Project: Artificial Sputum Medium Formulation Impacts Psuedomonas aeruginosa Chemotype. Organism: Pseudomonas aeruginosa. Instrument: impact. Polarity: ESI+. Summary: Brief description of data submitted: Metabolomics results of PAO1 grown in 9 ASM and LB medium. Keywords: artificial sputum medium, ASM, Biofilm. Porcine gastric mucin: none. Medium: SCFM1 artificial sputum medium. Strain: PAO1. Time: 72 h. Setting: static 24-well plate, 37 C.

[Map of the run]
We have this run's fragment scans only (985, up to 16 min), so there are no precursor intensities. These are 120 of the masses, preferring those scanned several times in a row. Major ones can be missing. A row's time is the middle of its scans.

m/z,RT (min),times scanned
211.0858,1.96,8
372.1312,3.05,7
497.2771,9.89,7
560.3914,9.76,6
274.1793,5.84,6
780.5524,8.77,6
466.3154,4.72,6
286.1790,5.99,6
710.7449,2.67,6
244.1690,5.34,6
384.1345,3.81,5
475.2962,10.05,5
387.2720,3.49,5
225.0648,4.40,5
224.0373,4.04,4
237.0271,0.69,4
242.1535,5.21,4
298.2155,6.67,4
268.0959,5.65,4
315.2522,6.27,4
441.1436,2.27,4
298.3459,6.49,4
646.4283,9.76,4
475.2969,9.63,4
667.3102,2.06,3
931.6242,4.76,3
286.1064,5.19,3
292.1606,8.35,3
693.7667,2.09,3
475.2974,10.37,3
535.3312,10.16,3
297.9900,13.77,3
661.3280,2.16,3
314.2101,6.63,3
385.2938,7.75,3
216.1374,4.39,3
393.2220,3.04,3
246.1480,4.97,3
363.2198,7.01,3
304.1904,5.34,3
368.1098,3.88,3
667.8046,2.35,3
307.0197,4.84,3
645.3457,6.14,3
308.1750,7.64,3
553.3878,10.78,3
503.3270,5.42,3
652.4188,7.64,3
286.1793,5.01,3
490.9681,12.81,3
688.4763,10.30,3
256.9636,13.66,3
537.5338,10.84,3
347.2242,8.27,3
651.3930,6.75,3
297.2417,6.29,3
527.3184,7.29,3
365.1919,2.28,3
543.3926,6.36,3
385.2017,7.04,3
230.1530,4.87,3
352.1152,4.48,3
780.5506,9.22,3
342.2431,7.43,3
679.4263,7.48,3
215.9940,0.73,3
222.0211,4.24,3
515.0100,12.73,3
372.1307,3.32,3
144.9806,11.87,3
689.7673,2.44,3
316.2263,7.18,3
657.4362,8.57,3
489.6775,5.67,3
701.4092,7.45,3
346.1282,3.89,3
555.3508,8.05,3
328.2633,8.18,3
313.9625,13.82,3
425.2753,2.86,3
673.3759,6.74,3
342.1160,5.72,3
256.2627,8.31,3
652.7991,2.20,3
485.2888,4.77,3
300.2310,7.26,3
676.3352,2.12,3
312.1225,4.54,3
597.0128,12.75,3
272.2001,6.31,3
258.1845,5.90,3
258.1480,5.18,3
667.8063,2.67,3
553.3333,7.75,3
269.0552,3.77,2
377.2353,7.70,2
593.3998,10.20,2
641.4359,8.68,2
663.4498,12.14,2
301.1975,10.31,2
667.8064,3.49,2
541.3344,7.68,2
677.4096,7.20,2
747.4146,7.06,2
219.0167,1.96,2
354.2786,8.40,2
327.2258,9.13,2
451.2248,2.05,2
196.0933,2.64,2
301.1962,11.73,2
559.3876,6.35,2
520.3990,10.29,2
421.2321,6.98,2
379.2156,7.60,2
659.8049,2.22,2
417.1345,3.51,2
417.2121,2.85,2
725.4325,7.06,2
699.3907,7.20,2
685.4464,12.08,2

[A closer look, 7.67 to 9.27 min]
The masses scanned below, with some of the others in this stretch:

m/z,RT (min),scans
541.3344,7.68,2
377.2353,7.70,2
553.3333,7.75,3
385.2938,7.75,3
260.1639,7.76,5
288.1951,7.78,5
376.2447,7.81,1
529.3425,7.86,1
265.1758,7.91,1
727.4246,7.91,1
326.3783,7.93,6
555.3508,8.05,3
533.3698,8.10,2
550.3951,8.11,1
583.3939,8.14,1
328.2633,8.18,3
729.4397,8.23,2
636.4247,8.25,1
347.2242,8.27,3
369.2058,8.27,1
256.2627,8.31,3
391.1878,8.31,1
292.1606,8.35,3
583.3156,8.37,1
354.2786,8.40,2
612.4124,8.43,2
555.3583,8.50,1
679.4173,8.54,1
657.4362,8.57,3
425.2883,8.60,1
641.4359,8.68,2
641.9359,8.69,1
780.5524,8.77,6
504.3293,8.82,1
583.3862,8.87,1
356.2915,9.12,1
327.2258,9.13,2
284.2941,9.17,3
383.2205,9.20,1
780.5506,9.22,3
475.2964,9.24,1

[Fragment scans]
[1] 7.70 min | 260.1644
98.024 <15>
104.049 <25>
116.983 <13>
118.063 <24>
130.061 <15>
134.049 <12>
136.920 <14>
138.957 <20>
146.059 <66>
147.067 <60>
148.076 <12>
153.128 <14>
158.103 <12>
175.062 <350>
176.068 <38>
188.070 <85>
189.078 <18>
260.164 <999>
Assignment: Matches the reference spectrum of 2-heptyl-3-hydroxy-4(1H)-Quinolone. Formula C16H21NO2, ion [M+H]+, structure c12ccccc1c(=O)c(O)c(CCCCCCC)[nH]2. Belongs to Organoheterocyclic compounds / Quinolines and derivatives.
Assigned peaks: 104.049 C7H6N+ (loss of C9H16O2); 146.059 C9H8NO+ (loss of C7H14O); 147.067 C9H9NO+•; 175.062 C10H9NO2+•; 188.070 C11H10NO2+ from *CCc1[nH]c2ccccc2c(=O)c1O; 260.164 C16H22NO2+ precursor

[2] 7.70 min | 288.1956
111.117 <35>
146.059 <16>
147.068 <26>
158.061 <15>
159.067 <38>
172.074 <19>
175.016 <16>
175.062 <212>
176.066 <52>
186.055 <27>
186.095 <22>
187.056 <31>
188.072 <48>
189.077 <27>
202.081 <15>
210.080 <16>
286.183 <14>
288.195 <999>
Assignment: The ion is C18H26NO2+. Class: Quinolines and derivatives.
Assigned peaks: 111.117 C8H15+ (loss of C10H11NO2); 146.059 C9H8NO+ (loss of C9H18O); 147.068 C9H9NO+•; 158.061 C10H8NO+ (loss of C8H18O); 159.067 C10H9NO+•; 172.074 C11H10NO+ (loss of C7H16O); 175.062 C10H9NO2+•; 189.077 C11H11NO2+•; 288.195 C18H26NO2+ precursor

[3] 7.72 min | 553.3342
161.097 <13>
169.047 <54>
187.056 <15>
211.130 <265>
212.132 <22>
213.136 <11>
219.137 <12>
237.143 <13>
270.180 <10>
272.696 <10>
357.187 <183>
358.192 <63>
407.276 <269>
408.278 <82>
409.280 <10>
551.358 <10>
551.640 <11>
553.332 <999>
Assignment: Ion C28H50NaO9+, likely [M+Na]+ of C28H50O9; structure open. Class: Fatty Acyls.
Chance of each structure for C28H50O9 [M+Na]+: 0.12 CCCCCCC=CCC(CC(=O)OC(CCCCCCC)CC(=O)O)OC1OC(C)C(O)C(O)C1O; 0.11 CCCCCCCC=CC(CC(=O)O)OC(=O)CC(CCCCCCC)OC1OC(C)C(O)C(O)C1O (in silico); 0.77 other
Assigned peaks: 169.047 C6H10NaO4+; 187.056 C6H12NaO5+; 211.130 C10H20NaO3+; 219.137 C14H19O2+; 237.143 C12H22NaO3+; 407.276 C22H40NaO5+ (loss of C6H10O4); 553.332 C28H50NaO9+ precursor

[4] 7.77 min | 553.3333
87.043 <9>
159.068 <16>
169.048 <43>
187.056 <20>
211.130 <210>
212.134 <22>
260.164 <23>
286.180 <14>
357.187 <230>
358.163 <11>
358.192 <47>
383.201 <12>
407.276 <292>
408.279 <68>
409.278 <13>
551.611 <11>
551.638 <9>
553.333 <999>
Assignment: Ion C28H50NaO9+, likely [M+Na]+ of C28H50O9; structure open. Class: Fatty Acyls.
Chance of each structure for C28H50O9 [M+Na]+: 0.12 CCCCCCC=CCC(CC(=O)OC(CCCCCCC)CC(=O)O)OC1OC(C)C(O)C(O)C1O; 0.11 CCCCCCCC=CC(CC(=O)O)OC(=O)CC(CCCCCCC)OC1OC(C)C(O)C(O)C1O (in silico); 0.77 other
Assigned peaks: 187.056 C6H12NaO5+; 211.130 C10H20NaO3+; 383.201 C18H32NaO7+ (loss of C10H18O2); 407.276 C22H40NaO5+ (loss of C6H10O4); 553.333 C28H50NaO9+ precursor

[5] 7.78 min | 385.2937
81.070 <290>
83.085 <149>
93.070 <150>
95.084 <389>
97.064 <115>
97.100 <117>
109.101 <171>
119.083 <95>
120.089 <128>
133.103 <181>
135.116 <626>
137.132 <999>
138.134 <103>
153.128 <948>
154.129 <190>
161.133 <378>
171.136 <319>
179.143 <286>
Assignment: Best ion formula, uncertain: C22H41O5+.
Assigned peaks: 81.070 C6H9+; 83.085 C6H11+; 93.070 C7H9+; 97.064 C6H9O+; 97.100 C7H13+; 109.101 C8H13+; 135.116 C10H15+; 137.132 C10H17+; 153.128 C10H17O+; 161.133 C12H17+; 171.136 C10H19O2+; 179.143 C12H19O+

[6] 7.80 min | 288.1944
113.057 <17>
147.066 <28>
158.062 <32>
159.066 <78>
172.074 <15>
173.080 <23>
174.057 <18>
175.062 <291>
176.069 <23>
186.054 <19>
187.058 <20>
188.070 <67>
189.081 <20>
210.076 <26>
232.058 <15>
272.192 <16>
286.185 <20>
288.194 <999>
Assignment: The ion is C18H26NO2+. A better scan would help confirm this.
Assigned peaks: 159.066 C10H9NO+•; 172.074 C11H10NO+ (loss of C7H16O); 175.062 C10H9NO2+•; 176.069 C10H10NO2+ (loss of C8H16); 188.070 C11H10NO2+ (loss of C7H16); 288.194 C18H26NO2+ precursor

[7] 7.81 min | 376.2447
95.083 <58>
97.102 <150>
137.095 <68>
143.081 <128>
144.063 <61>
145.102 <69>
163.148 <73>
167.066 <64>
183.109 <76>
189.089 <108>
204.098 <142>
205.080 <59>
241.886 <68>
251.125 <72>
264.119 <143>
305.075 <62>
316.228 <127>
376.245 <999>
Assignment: Best ion formula, uncertain: C22H34NO4+. A better scan would help confirm this.

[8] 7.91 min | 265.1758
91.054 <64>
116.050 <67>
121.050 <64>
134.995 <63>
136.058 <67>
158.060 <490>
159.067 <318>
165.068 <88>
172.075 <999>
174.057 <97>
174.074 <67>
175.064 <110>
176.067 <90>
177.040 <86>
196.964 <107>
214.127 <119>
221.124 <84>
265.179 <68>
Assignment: No confident formula. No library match.

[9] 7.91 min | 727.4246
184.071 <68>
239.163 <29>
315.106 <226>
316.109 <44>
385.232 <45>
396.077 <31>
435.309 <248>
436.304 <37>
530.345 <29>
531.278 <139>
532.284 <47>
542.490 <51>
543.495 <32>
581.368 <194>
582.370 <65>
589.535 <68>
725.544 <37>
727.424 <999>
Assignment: Ion C36H64NaO13+, likely [M+Na]+ of C36H64O13; structure open. A better scan would help confirm this.
Assigned peaks: 239.163 C14H23O3+; 385.232 C22H34NaO4+; 581.368 C32H53O9+; 727.424 C36H64NaO13+ precursor

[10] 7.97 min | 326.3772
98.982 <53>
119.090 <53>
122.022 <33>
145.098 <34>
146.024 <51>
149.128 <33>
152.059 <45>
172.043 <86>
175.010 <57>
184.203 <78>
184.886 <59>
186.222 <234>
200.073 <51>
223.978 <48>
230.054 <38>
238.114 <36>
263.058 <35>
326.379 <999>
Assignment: [M]+ of C22H48N; a weak lead is Didecyl-dimethylammonium, CCCCCCCCCC[N+](C)(C)CCCCCCCCCC or something close to it.

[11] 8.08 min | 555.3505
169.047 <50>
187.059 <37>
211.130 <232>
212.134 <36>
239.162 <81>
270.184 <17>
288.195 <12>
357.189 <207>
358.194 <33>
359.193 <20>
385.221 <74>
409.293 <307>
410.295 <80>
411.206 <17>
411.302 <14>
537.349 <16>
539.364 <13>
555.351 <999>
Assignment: [M+Na]+ of C28H52O9; a weak lead is CCCCCCCCCC(CC(=O)O)OC(=O)CC(CCCCCCC)OC1OC(C)C(O)C(O)C1O or something close to it. Class: Fatty Acyls.
Chance of each structure for C28H52O9 [M+Na]+: 0.40 CCCCCCCCCC(CC(=O)O)OC(=O)CC(CCCCCCC)OC1OC(C)C(O)C(O)C1O; 0.15 CCCCCCCCCC(CC(=O)OC(CCCCCCC)CC(=O)O)OC1OC(C)C(O)C(O)C1O; 0.45 other
Assigned peaks: 169.047 C6H10NaO4+; 187.059 C8H11O5+; 211.130 C10H20NaO3+; 555.351 C28H52NaO9+ precursor

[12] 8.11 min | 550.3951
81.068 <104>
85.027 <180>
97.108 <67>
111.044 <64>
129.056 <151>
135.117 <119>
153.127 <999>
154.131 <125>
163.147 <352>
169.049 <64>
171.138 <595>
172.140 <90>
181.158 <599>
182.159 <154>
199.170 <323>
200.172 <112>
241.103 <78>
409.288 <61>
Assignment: Appears at about the same time as scan 11, and the two masses fit one molecule, C28H52O9, as [M+Na]+ there and [M+NH4]+ here. The ion is then C28H56NO9+.
Assigned peaks: 85.027 C4H5O2+; 111.044 C6H7O2+; 135.117 C10H15+; 153.127 C10H17O+; 163.147 C12H19+; 169.049 C8H9O4+; 171.138 C10H19O2+; 181.158 C12H21O+

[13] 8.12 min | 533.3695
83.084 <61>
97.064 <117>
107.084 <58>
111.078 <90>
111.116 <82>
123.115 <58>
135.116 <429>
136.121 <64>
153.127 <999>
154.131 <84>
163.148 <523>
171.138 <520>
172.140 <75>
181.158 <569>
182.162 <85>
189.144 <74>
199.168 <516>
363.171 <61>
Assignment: Comes out with scan 11, and the two masses fit one molecule, C28H52O9, as [M+Na]+ there and [M+H]+ here. Going by this scan only: [M+H]+ of C28H52O9; a weak lead is CCCCCCCCCC(CC(=O)OC(CCCCCCC)CC(=O)O)OC1OC(C)C(O)C(O)C1O or something close to it. Class: Fatty Acyls.
Chance of each structure for C28H52O9 [M+H]+: 0.26 CCCCCCCCCC(CC(=O)OC(CCCCCCC)CC(=O)O)OC1OC(C)C(O)C(O)C1O; 0.18 CCCCCCCCCC(CC(=O)O)OC(=O)CC(CCCCCCC)OC1OC(C)C(O)C(O)C1O; 0.56 other
Assigned peaks: 83.084 C6H11+; 97.064 C6H9O+; 107.084 C8H11+; 111.116 C8H15+; 123.115 C9H15+; 135.116 C10H15+; 153.127 C10H17O+; 163.148 C12H19+; 171.138 C10H19O2+; 181.158 C12H21O+; 199.168 C12H23O2+

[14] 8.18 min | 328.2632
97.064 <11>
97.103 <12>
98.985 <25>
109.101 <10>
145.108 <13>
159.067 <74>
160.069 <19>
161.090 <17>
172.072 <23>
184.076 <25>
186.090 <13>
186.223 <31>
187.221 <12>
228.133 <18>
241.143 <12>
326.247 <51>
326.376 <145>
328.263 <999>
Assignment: Best ion formula, uncertain: C22H34NO+. A better scan would help confirm this.

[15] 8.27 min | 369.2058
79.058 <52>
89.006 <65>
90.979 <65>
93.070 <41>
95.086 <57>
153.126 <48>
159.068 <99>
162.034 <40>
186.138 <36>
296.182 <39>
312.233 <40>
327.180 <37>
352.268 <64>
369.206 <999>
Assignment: Best ion formula, uncertain: C18H34NaO4S+. Another ion of the same compound would help confirm this.
Assigned peaks: 89.006 C3H5OS+; 93.070 C7H9+; 95.086 C7H11+; 153.126 C10H17O+; 369.206 C18H34NaO4S+ precursor

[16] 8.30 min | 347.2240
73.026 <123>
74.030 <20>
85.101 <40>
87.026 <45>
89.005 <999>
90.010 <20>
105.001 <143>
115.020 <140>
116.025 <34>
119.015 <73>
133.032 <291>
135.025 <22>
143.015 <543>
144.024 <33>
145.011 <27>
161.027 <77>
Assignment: [M+H]+ of C18H34O4S; a weak lead is 3-(3-dodecoxy-3-oxopropyl)sulfanylpropanoic acid, CCCCCCCCCCCCOC(=O)CCSCCC(=O)O or something close to it.
Assigned peaks: 85.101 C6H13+; 87.026 C4H7S+; 89.005 C3H5OS+; 105.001 C3H5O2S+; 115.020 C5H7OS+; 119.015 C4H7O2S+; 133.032 C5H9O2S+; 143.015 C6H7O2S+; 161.027 C6H9O3S+ (loss of C12H26O)

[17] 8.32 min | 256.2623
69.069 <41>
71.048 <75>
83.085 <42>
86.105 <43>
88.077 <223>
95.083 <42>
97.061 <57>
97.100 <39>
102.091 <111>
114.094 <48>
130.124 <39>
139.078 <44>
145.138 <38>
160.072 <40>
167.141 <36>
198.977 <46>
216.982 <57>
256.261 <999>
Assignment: Ion C16H34NO+, likely [M+H]+ of C16H33NO; structure open.

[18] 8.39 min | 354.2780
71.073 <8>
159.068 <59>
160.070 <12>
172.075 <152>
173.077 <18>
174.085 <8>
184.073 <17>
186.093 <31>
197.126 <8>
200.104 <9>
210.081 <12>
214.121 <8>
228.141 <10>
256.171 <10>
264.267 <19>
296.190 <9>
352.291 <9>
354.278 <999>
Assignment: Best ion formula, uncertain: C24H36NO+. A better scan would help confirm this.
Assigned peaks: 159.068 C10H9NO+•; 172.075 C11H10NO+ (loss of C13H26); 214.121 C14H16NO+ (loss of C10H20); 354.278 C24H36NO+ precursor

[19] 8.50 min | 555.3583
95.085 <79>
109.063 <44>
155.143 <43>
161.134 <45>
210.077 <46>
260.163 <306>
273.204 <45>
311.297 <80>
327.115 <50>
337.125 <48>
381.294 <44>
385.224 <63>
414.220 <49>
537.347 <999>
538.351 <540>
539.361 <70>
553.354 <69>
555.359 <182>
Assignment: Precursor loses H2O to 537.347. Fragments with one fitting formula: 95.085 C7H11+. No confident formula. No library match.

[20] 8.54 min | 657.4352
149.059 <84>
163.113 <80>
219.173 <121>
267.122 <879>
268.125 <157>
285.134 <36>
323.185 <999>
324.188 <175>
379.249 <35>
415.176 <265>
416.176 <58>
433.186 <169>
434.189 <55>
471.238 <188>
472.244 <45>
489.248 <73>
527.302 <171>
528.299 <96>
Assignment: [M+H]+ of C39H60O8; best candidate, uncertain: CC(C)(C)c1cc(CCC(=O)OCC(CO)(CO)COC(=O)CCc2cc(C(C)(C)C)c(O)c(C(C)(C)C)c2)cc(C(C)(C)C)c1O. Class: Benzene and substituted derivatives.
Chance of each structure for C39H60O8 [M+H]+: 0.65 CC(C)(C)c1cc(CCC(=O)OCC(CO)(CO)COC(=O)CCc2cc(C(C)(C)C)c(O)c(C(C)(C)C)c2)cc(C(C)(C)C)c1O; 0.07 CC(C)(C)c1cc(CCC(=O)OCC(C)(COC(=O)CCc2cc(C(C)(C)C)c(O)c(C(C)(C)C)c2)C(O)O)cc(C(C)(C)C)c1O; 0.28 other
Assigned peaks: 149.059 C9H9O2+; 219.173 C15H23O+; 267.122 C14H19O5+; 323.185 C18H27O5+; 415.176 C23H27O7+; 433.186 C23H29O8+; 471.238 C27H35O7+ (loss of C12H26O); 489.248 C27H37O8+ (loss of C12H24); 527.302 C31H43O7+ (loss of C8H18O)

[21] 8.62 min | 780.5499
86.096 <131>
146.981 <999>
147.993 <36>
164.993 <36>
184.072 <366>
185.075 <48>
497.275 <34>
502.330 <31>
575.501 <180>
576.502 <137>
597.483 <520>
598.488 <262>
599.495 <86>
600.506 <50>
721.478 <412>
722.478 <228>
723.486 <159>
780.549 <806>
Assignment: Ion C42H80NNaO8P+, likely [M+Na]+ of C42H80NO8P; structure open. Class: Glycerophospholipids.
Assigned peaks: 86.096 C5H12N+; 146.981 C2H5NaO4P+; 598.488 C33H70NNaO4P+ (loss of C9H10O4); 721.478 C39H71NaO8P+ (loss of C3H9N); 722.478 C39H72NaO8P+•; 723.486 C39H73NaO8P+ (loss of C3H7N); 780.549 C42H80NNaO8P+ precursor

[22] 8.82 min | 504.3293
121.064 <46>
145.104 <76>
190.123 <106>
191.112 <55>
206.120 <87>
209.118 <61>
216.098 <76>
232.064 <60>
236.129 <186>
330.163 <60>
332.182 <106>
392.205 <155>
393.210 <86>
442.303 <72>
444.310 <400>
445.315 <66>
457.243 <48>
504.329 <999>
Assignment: Ion C27H47NNaO6+, likely [M+Na]+ of C27H47NO6; structure open. A better scan would help confirm this.
Assigned peaks: 121.064 C8H9O+; 190.123 C12H16NO+; 209.118 C12H17O3+; 216.098 C11H15NNaO2+; 332.182 C17H27NNaO4+ (loss of C10H20O2); 392.205 C19H31NNaO6+ (loss of C8H16); 393.210 C19H32NNaO6+•; 442.303 C26H43NaO4+•; 504.329 C27H47NNaO6+ precursor

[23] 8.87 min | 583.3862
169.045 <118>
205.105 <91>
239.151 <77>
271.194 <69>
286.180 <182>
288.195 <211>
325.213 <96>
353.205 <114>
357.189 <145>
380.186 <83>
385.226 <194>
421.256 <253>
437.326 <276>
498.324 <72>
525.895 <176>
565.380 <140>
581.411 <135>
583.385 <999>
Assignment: Precursor loses C6H10O4 to 437.326. No confident formula. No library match.

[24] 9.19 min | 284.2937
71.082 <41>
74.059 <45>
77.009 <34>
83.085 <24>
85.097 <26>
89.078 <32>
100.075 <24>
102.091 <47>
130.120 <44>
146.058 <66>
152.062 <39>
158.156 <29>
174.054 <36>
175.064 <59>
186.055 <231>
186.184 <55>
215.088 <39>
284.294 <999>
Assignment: Ion C18H38NO+, likely [M+H]+ of C18H37NO; structure open.

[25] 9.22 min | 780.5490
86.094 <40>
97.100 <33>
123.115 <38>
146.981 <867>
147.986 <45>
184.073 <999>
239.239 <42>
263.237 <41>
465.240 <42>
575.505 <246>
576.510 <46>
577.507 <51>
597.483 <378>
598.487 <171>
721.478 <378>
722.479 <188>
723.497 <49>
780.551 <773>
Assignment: Best ion formula, uncertain: C42H80NNaO8P+. Class: Glycerophospholipids.
Assigned peaks: 146.981 C2H5NaO4P+; 263.237 C18H31O+; 465.240 C23H39NaO6P+; 721.478 C39H71NaO8P+ (loss of C3H9N); 780.551 C42H80NNaO8P+ precursor

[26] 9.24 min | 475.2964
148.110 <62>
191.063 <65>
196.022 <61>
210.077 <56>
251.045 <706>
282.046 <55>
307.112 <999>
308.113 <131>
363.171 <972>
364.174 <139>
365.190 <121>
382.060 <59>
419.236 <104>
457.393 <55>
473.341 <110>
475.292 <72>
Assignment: Best ion formula, uncertain: C28H44O4P+. A better scan would help confirm this.
Assigned peaks: 251.045 C12H12O4P+; 363.171 C20H28O4P+ (loss of C8H16); 419.236 C24H36O4P+ (loss of C4H8); 475.292 C28H44O4P+ precursor

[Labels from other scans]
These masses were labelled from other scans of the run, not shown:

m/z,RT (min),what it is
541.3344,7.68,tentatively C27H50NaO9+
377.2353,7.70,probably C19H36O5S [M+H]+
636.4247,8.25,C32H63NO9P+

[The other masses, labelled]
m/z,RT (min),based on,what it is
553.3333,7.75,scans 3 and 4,probably C28H50O9 [M+Na]+
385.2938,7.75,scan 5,tentatively C22H41O5+
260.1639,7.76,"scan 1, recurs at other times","putatively 2-heptyl-3-hydroxy-4(1H)-Quinolone, C16H21NO2 [M+H]+ (perhaps background, or a peak's tail)"
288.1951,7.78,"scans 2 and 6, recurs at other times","C18H26NO2+ (perhaps background, or a peak's tail)"
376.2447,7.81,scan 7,tentatively C22H34NO4+
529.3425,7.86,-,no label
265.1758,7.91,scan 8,no label
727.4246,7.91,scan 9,probably C36H64O13 [M+Na]+
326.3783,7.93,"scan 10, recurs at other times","tentatively Didecyl-dimethylammonium or an isomer, C22H48N [M]+, usually a lab contaminant (perhaps background, or a peak's tail)"
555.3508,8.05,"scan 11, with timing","tentatively CCCCCCCCCC(CC(=O)O)OC(=O)CC(CCCCCCC)OC1OC(C)C(O)C(O)C1O or an isomer, C28H52O9 [M+Na]+, though it may just be [M+Na]+ of the molecule that gives 533.3698 (C28H52O9)"
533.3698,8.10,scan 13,"tentatively CCCCCCCCCC(CC(=O)OC(CCCCCCC)CC(=O)O)OC1OC(C)C(O)C(O)C1O or an isomer, C28H52O9 [M+H]+"
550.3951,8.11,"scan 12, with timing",probably [M+NH4]+ of the molecule that gives 533.3698 (C28H52O9)
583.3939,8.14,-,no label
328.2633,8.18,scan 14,tentatively C22H34NO+
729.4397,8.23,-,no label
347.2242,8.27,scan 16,"tentatively 3-(3-dodecoxy-3-oxopropyl)sulfanylpropanoic acid or an isomer, C18H34O4S [M+H]+, usually a lab contaminant"
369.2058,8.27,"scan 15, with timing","probably [M+Na]+ of the molecule that gives 347.2242 (C18H34O4S), usually a lab contaminant"
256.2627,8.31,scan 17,probably C16H33NO [M+H]+
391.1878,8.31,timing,"probably [M+2Na-H]+ of the molecule that gives 347.2242 (C18H34O4S), usually a lab contaminant"
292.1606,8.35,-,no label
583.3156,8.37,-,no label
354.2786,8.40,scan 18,tentatively C24H36NO+
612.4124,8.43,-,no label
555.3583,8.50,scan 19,no label
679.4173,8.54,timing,"probably [M+Na]+ of the molecule that gives 657.4362 (C39H60O8), usually a lab contaminant"
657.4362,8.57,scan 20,"tentatively CC(C)(C)c1cc(CCC(=O)OCC(CO)(CO)COC(=O)CCc2cc(C(C)(C)C)c(O)c(C(C)(C)C)c2)cc(C(C)(C)C)c1O, C39H60O8 [M+H]+, usually a lab contaminant"
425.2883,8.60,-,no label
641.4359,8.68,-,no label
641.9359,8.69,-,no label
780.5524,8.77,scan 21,probably C42H80NO8P [M+Na]+
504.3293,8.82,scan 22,probably C27H47NO6 [M+Na]+
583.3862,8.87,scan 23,no label
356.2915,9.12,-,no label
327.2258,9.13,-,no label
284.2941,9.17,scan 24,probably C18H37NO [M+H]+
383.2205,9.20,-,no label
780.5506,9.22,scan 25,tentatively C42H80NNaO8P+
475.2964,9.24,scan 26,tentatively C28H44O4P+

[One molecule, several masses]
- At 8.10 min, 2 masses probably come from one molecule, tentatively CCCCCCCCCC(CC(=O)OC(CCCCCCC)CC(=O)O)OC1OC(C)C(O)C(O)C1O or an isomer (C28H52O9): 533.3698 [M+H]+ and 550.3951 [M+NH4]+.
- At 8.27 min, 3 masses probably come from one molecule, tentatively 3-(3-dodecoxy-3-oxopropyl)sulfanylpropanoic acid or an isomer (C18H34O4S), usually a lab contaminant: 347.2242 [M+H]+, 369.2058 [M+Na]+ and 391.1878 [M+2Na-H]+.
- At 8.57 min, 2 masses probably come from one molecule, tentatively CC(C)(C)c1cc(CCC(=O)OCC(CO)(CO)COC(=O)CCc2cc(C(C)(C)C)c(O)c(C(C)(C)C)c2)cc(C(C)(C)C)c1O (C39H60O8), usually a lab contaminant: 657.4362 [M+H]+ and 679.4173 [M+Na]+.